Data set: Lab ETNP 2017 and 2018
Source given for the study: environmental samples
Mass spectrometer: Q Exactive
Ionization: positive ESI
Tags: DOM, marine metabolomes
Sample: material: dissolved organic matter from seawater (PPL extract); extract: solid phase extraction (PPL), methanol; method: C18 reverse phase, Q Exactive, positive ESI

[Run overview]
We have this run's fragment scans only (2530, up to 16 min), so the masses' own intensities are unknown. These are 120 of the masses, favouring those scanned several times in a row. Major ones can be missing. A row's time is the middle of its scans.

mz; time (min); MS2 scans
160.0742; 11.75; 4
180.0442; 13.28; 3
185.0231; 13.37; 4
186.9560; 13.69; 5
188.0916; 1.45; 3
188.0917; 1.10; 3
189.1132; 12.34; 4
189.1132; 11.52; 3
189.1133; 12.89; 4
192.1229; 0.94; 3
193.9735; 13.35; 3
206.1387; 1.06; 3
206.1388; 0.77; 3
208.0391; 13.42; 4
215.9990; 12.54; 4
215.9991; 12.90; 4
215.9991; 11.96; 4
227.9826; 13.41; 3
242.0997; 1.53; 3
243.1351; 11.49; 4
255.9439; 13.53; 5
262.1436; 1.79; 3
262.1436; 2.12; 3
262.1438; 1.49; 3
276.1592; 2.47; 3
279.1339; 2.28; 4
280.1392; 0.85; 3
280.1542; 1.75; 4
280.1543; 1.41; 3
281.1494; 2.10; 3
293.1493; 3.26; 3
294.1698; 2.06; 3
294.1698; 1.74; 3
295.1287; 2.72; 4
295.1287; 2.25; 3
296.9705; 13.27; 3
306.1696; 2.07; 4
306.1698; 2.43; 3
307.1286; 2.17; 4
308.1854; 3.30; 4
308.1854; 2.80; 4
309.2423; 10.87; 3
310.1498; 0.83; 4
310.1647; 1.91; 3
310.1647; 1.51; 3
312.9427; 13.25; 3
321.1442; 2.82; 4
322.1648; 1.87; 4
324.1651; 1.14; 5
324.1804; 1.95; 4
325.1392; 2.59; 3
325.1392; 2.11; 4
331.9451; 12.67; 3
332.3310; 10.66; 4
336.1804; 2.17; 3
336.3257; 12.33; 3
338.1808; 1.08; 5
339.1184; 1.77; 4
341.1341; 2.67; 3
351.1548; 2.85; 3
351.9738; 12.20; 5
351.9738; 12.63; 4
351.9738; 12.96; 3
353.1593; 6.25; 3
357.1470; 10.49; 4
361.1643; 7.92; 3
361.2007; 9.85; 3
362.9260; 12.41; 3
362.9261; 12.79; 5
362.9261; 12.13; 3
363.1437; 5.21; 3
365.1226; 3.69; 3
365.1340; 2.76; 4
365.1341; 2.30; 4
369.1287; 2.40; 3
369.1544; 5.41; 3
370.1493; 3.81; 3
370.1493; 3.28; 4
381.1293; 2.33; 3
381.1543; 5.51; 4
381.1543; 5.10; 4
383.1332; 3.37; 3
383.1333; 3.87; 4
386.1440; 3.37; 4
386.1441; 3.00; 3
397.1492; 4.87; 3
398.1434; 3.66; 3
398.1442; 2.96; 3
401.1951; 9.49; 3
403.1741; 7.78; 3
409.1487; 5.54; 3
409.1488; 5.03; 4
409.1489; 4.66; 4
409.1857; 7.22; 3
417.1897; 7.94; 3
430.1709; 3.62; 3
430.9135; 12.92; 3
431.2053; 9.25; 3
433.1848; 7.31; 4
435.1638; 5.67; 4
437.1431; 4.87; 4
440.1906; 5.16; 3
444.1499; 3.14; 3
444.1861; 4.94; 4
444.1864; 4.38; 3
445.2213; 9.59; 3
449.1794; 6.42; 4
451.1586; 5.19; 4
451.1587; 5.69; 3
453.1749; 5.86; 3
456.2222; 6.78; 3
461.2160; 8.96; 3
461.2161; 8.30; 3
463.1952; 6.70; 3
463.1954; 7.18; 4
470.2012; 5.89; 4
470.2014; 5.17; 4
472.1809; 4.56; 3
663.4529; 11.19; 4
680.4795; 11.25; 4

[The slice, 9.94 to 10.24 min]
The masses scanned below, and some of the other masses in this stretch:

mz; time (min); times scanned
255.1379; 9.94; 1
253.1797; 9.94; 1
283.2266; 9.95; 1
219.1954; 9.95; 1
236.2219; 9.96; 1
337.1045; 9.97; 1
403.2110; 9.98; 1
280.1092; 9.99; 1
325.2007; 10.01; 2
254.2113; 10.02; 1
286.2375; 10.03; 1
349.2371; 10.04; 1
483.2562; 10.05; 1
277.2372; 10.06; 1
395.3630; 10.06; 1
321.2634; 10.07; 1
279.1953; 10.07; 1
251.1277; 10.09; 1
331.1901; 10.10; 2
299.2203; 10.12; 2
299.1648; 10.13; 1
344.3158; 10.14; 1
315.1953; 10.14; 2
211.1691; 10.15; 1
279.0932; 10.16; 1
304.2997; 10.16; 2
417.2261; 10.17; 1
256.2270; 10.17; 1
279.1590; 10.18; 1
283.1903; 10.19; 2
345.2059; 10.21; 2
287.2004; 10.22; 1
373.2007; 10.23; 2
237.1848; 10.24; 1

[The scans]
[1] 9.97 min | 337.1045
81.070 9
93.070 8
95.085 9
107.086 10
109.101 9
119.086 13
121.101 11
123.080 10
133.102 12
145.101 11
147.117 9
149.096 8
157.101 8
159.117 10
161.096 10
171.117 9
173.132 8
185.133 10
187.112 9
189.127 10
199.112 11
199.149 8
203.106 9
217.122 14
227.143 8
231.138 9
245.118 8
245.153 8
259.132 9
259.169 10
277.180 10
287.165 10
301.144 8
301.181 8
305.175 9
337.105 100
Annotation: Tentative composition C18H18NaO5+. A better scan would help confirm this.
Assigned peaks:
81.070 C6H9+
93.070 C7H9+
95.085 C7H11+
107.086 C8H11+
109.101 C8H13+
119.086 C9H11+
121.101 C9H13+
123.080 C8H11O+
133.102 C10H13+
145.101 C11H13+
147.117 C11H15+
149.096 C10H13O+
157.101 C12H13+
159.117 C12H15+
161.096 C11H13O+
171.117 C13H15+
185.133 C14H17+
187.112 C13H15O+
199.112 C14H15O+
203.106 C13H15O2+
217.122 C14H17O2+
337.105 C18H18NaO5+ precursor

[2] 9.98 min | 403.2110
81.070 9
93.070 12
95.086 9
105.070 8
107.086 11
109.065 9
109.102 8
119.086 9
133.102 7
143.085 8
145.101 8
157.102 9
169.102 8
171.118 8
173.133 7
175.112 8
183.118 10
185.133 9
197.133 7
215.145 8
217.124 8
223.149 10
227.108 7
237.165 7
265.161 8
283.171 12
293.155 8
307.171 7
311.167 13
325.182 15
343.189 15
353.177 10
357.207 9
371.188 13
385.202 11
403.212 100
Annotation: The ion is C23H31O6+.
Assigned peaks:
81.070 C6H9+
93.070 C7H9+
95.086 C7H11+
105.070 C8H9+
107.086 C8H11+
109.065 C7H9O+
109.102 C8H13+
119.086 C9H11+
133.102 C10H13+
143.085 C11H11+
145.101 C11H13+
157.102 C12H13+
169.102 C13H13+
171.118 C13H15+
173.133 C13H17+
175.112 C12H15O+
183.118 C14H15+
185.133 C14H17+
197.133 C15H17+
237.165 C18H21+
343.189 C21H27O4+ loss of C2H4O2
357.207 C22H29O4+ loss of CH2O2
385.202 C23H29O5+ loss of H2O
403.212 C23H31O6+ precursor

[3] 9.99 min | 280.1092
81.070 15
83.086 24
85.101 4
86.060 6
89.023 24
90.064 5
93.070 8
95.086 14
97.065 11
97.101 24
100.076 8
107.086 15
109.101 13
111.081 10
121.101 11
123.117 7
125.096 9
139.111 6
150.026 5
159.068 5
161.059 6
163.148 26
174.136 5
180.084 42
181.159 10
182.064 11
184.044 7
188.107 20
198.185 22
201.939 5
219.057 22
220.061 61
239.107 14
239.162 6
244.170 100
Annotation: By mass alone: 163.148 C12H19+, 125.096 C8H13O+, 123.117 C9H15+, 121.101 C9H13+, 111.081 C7H11O+, 109.101 C8H13+, 107.086 C8H11+, 100.076 C5H10NO+, 97.101 C7H13+, 97.065 C6H9O+, 95.086 C7H11+, 93.070 C7H9+, 86.060 C4H8NO+, 83.086 C6H11+, 81.070 C6H9+.

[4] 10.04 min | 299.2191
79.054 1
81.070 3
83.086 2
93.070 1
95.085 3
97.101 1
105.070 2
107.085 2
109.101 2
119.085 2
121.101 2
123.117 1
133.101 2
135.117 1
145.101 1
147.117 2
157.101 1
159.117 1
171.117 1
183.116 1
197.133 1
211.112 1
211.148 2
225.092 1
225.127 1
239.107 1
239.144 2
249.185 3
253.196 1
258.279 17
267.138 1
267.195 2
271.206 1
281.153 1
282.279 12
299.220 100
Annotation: The ion is C15H32NaO4+. Another ion of the same compound would help confirm this.

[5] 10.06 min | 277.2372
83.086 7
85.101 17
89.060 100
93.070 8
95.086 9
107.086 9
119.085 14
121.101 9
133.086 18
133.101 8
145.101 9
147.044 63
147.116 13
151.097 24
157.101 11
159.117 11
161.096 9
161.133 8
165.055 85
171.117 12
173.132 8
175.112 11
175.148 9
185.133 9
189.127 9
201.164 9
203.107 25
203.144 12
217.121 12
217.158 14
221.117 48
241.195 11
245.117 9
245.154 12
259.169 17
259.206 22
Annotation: The ion is C15H33O4+. A better scan would help confirm this.

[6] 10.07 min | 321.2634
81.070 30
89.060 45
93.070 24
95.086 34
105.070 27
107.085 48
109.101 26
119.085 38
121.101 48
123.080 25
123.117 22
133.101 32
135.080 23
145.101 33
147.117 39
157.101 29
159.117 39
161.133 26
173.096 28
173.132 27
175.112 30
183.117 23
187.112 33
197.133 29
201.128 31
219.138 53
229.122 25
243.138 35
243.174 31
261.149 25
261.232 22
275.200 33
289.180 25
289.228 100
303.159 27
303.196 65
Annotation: The ion is C17H37O5+. A better scan would help confirm this.

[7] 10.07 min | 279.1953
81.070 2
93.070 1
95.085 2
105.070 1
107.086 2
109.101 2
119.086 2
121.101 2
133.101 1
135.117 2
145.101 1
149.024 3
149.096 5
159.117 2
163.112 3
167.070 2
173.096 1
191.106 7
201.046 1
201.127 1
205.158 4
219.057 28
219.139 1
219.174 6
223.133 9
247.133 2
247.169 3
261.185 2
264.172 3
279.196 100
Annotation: Tentative composition C17H27O3+.
Assigned peaks:
81.070 C6H9+
93.070 C7H9+
95.085 C7H11+
105.070 C8H9+
107.086 C8H11+
109.101 C8H13+
119.086 C9H11+
121.101 C9H13+
133.101 C10H13+
135.117 C10H15+
145.101 C11H13+
149.096 C10H13O+
159.117 C12H15+
163.112 C11H15O+
167.070 C9H11O3+
191.106 C12H15O2+ loss of C5H12O
201.127 C14H17O+
205.158 C14H21O+ loss of C3H6O2
219.139 C14H19O2+ loss of C3H8O
219.174 C15H23O+ loss of C2H4O2
223.133 C13H19O3+ loss of C4H8
247.169 C16H23O2+ loss of CH4O
261.185 C17H25O2+ loss of H2O
264.172 C16H24O3+•
279.196 C17H27O3+ precursor

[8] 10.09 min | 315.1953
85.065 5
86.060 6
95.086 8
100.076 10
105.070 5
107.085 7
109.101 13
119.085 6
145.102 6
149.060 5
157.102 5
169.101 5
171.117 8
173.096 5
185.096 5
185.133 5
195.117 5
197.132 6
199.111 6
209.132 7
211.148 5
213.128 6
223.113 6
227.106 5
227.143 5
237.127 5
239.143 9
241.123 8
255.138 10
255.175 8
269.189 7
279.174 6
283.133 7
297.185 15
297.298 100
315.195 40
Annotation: The ion is C20H27O3+.

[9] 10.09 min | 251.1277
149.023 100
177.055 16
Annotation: Ion C14H19O4+, likely [M+H]+ of C14H18O4; structure open. Class: Benzene and substituted derivatives.
Possible structures for C14H18O4 [M+H]+ (probability):
2-O-butyl 1-O-ethyl benzene-1,2-dicarboxylate, CCCCOC(=O)c1ccccc1C(=O)OCC (0.26)
not listed (0.74)
Assigned peaks:
149.023 C8H5O3+
177.055 C10H9O3+ loss of C4H10O

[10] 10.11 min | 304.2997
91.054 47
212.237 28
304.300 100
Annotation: Benzododecinium, CCCCCCCCCCCC[N+](C)(C)Cc1ccccc1 or a close isomer (C21H38N, [M]+). Class: Benzene and substituted derivatives.
Assigned peaks:
91.054 C7H7+
212.237 C14H30N+ loss of C7H8
304.300 C21H38N+ precursor

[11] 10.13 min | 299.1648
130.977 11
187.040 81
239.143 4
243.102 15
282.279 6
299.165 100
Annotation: Tentative composition C19H23O3+. May be an in-source fragment.
Assigned peaks:
187.040 C11H7O3+
239.143 C17H19O+ loss of C2H4O2
243.102 C15H15O3+ loss of C4H8
299.165 C19H23O3+ precursor

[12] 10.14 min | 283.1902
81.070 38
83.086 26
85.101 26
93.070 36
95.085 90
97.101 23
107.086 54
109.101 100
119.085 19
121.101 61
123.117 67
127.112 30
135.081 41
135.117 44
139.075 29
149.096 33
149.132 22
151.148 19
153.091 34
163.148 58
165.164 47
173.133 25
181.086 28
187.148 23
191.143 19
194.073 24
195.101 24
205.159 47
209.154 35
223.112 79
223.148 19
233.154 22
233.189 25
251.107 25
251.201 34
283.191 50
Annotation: Ion C16H27O4+, likely [M+H]+ of C16H26O4; structure open.
Assigned peaks:
81.070 C6H9+
83.086 C6H11+
85.101 C6H13+
93.070 C7H9+
95.085 C7H11+
97.101 C7H13+
107.086 C8H11+
109.101 C8H13+
119.085 C9H11+
121.101 C9H13+
123.117 C9H15+
127.112 C8H15O+
135.081 C9H11O+
135.117 C10H15+
139.075 C8H11O2+
149.096 C10H13O+
149.132 C11H17+
151.148 C11H19+
153.091 C9H13O2+
163.148 C12H19+
165.164 C12H21+
173.133 C13H17+
181.086 C10H13O3+
187.148 C14H19+
191.143 C13H19O+ loss of C3H8O3
195.101 C11H15O3+ loss of C5H12O
205.159 C14H21O+ loss of C2H6O3
209.154 C13H21O2+ loss of C3H6O2
233.154 C15H21O2+
283.191 C16H27O4+ precursor

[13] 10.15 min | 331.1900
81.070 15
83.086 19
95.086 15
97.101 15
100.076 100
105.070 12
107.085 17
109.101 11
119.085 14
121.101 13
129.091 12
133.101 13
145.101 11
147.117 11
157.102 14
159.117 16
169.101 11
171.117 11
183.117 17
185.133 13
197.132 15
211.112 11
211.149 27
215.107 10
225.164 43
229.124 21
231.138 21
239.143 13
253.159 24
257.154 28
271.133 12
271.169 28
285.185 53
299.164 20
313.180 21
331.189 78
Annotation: The ion is C20H27O4+.
Assigned peaks:
81.070 C6H9+
83.086 C6H11+
95.086 C7H11+
97.101 C7H13+
105.070 C8H9+
107.085 C8H11+
109.101 C8H13+
119.085 C9H11+
121.101 C9H13+
129.091 C7H13O2+
133.101 C10H13+
145.101 C11H13+
147.117 C11H15+
157.102 C12H13+
159.117 C12H15+
169.101 C13H13+
171.117 C13H15+
183.117 C14H15+
185.133 C14H17+
197.132 C15H17+
211.112 C15H15O+
211.149 C16H19+
215.107 C14H15O2+
225.164 C17H21+
231.138 C15H19O2+
239.143 C17H19O+ loss of C3H8O3
253.159 C18H21O+ loss of C2H6O3
257.154 C17H21O2+ loss of C3H6O2
271.133 C17H19O3+ loss of C3H8O
271.169 C18H23O2+ loss of C2H4O2
285.185 C19H25O2+ loss of CH2O2
299.164 C19H23O3+ loss of CH4O
313.180 C20H25O3+ loss of H2O
331.189 C20H27O4+ precursor

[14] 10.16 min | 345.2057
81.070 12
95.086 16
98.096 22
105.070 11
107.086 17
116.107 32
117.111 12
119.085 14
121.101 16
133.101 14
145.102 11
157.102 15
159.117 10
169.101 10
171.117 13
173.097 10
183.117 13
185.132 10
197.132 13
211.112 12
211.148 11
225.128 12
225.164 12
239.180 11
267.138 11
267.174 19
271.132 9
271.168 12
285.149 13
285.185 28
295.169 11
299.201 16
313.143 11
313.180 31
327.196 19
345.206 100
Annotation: The ion is C21H29O4+.
Assigned peaks:
81.070 C6H9+
95.086 C7H11+
105.070 C8H9+
107.086 C8H11+
119.085 C9H11+
121.101 C9H13+
133.101 C10H13+
145.102 C11H13+
157.102 C12H13+
159.117 C12H15+
169.101 C13H13+
171.117 C13H15+
173.097 C12H13O+
183.117 C14H15+
185.132 C14H17+
197.132 C15H17+
211.112 C15H15O+
211.148 C16H19+
225.128 C16H17O+
225.164 C17H21+
239.180 C18H23+
267.138 C18H19O2+
267.174 C19H23O+ loss of C2H6O3
271.132 C17H19O3+ loss of C4H10O
271.168 C18H23O2+ loss of C3H6O2
285.149 C18H21O3+ loss of C3H8O
285.185 C19H25O2+ loss of C2H4O2
295.169 C20H23O2+
299.201 C20H27O2+ loss of CH2O2
313.180 C20H25O3+ loss of CH4O
327.196 C21H27O3+ loss of H2O
345.206 C21H29O4+ precursor

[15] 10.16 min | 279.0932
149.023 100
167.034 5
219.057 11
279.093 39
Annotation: The ion is C18H16OP+. A better scan would help confirm this. Much of the strong signal is not assigned to this ion.

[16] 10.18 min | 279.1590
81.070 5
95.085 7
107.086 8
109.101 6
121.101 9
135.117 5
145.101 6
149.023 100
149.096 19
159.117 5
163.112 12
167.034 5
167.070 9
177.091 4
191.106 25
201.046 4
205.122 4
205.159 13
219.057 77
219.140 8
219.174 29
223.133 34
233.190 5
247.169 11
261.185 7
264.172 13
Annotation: Ion C16H23O4+, likely [M+H]+ of C16H22O4; structure open. Class: Benzene and substituted derivatives.
Assigned peaks:
81.070 C6H9+
95.085 C7H11+
107.086 C8H11+
109.101 C8H13+
121.101 C9H13+
135.117 C10H15+
145.101 C11H13+
149.023 C8H5O3+
149.096 C10H13O+
159.117 C12H15+
163.112 C11H15O+
167.034 C8H7O4+
167.070 C9H11O3+
177.091 C11H13O2+
191.106 C12H15O2+ loss of C4H8O2
205.122 C13H17O2+ loss of C3H6O2
205.159 C14H21O+ loss of C2H2O3
223.133 C13H19O3+ loss of C3H4O

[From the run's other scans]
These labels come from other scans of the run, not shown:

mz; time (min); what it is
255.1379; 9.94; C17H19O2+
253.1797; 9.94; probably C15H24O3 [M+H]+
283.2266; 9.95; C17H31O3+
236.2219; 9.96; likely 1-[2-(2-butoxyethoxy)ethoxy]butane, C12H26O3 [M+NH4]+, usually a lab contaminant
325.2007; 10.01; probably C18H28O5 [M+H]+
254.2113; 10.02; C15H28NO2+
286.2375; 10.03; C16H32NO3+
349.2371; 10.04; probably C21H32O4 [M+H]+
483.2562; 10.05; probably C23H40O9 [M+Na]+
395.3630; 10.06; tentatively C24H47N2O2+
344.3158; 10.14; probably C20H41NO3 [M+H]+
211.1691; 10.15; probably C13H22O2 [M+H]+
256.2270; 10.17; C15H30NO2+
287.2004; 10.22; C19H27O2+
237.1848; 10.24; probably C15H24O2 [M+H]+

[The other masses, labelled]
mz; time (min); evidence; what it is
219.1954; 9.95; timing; probably [M+H]+ of the molecule that gives 236.2219 (likely 1-[2-(2-butoxyethoxy)ethoxy]butane), usually a lab contaminant
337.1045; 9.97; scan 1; tentatively C18H18NaO5+
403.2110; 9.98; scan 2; C23H31O6+
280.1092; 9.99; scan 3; no label
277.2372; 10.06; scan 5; probably C15H33O4+
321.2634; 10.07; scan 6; probably C17H37O5+
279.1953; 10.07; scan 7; tentatively C17H27O3+
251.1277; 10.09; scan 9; probably C14H18O4 [M+H]+
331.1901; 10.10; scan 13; C20H27O4+
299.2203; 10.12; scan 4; probably C15H32NaO4+
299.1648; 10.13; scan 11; tentatively C19H23O3+
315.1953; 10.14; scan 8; probably C20H27O3+
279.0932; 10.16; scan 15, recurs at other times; probably C18H16OP+ (the spectrum may be mixed) (perhaps background, or a peak's tail)
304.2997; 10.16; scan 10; Benzododecinium or an isomer, C21H38N [M]+, usually a lab contaminant
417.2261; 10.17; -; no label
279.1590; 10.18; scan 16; probably C16H22O4 [M+H]+
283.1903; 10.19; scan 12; probably C16H26O4 [M+H]+
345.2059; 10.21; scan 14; C21H29O4+
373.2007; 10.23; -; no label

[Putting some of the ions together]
- At 9.96 min, 2 masses probably come from one molecule, likely 1-[2-(2-butoxyethoxy)ethoxy]butane (C12H26O3), usually a lab contaminant: 236.2219 [M+NH4]+ and 219.1954 [M+H]+.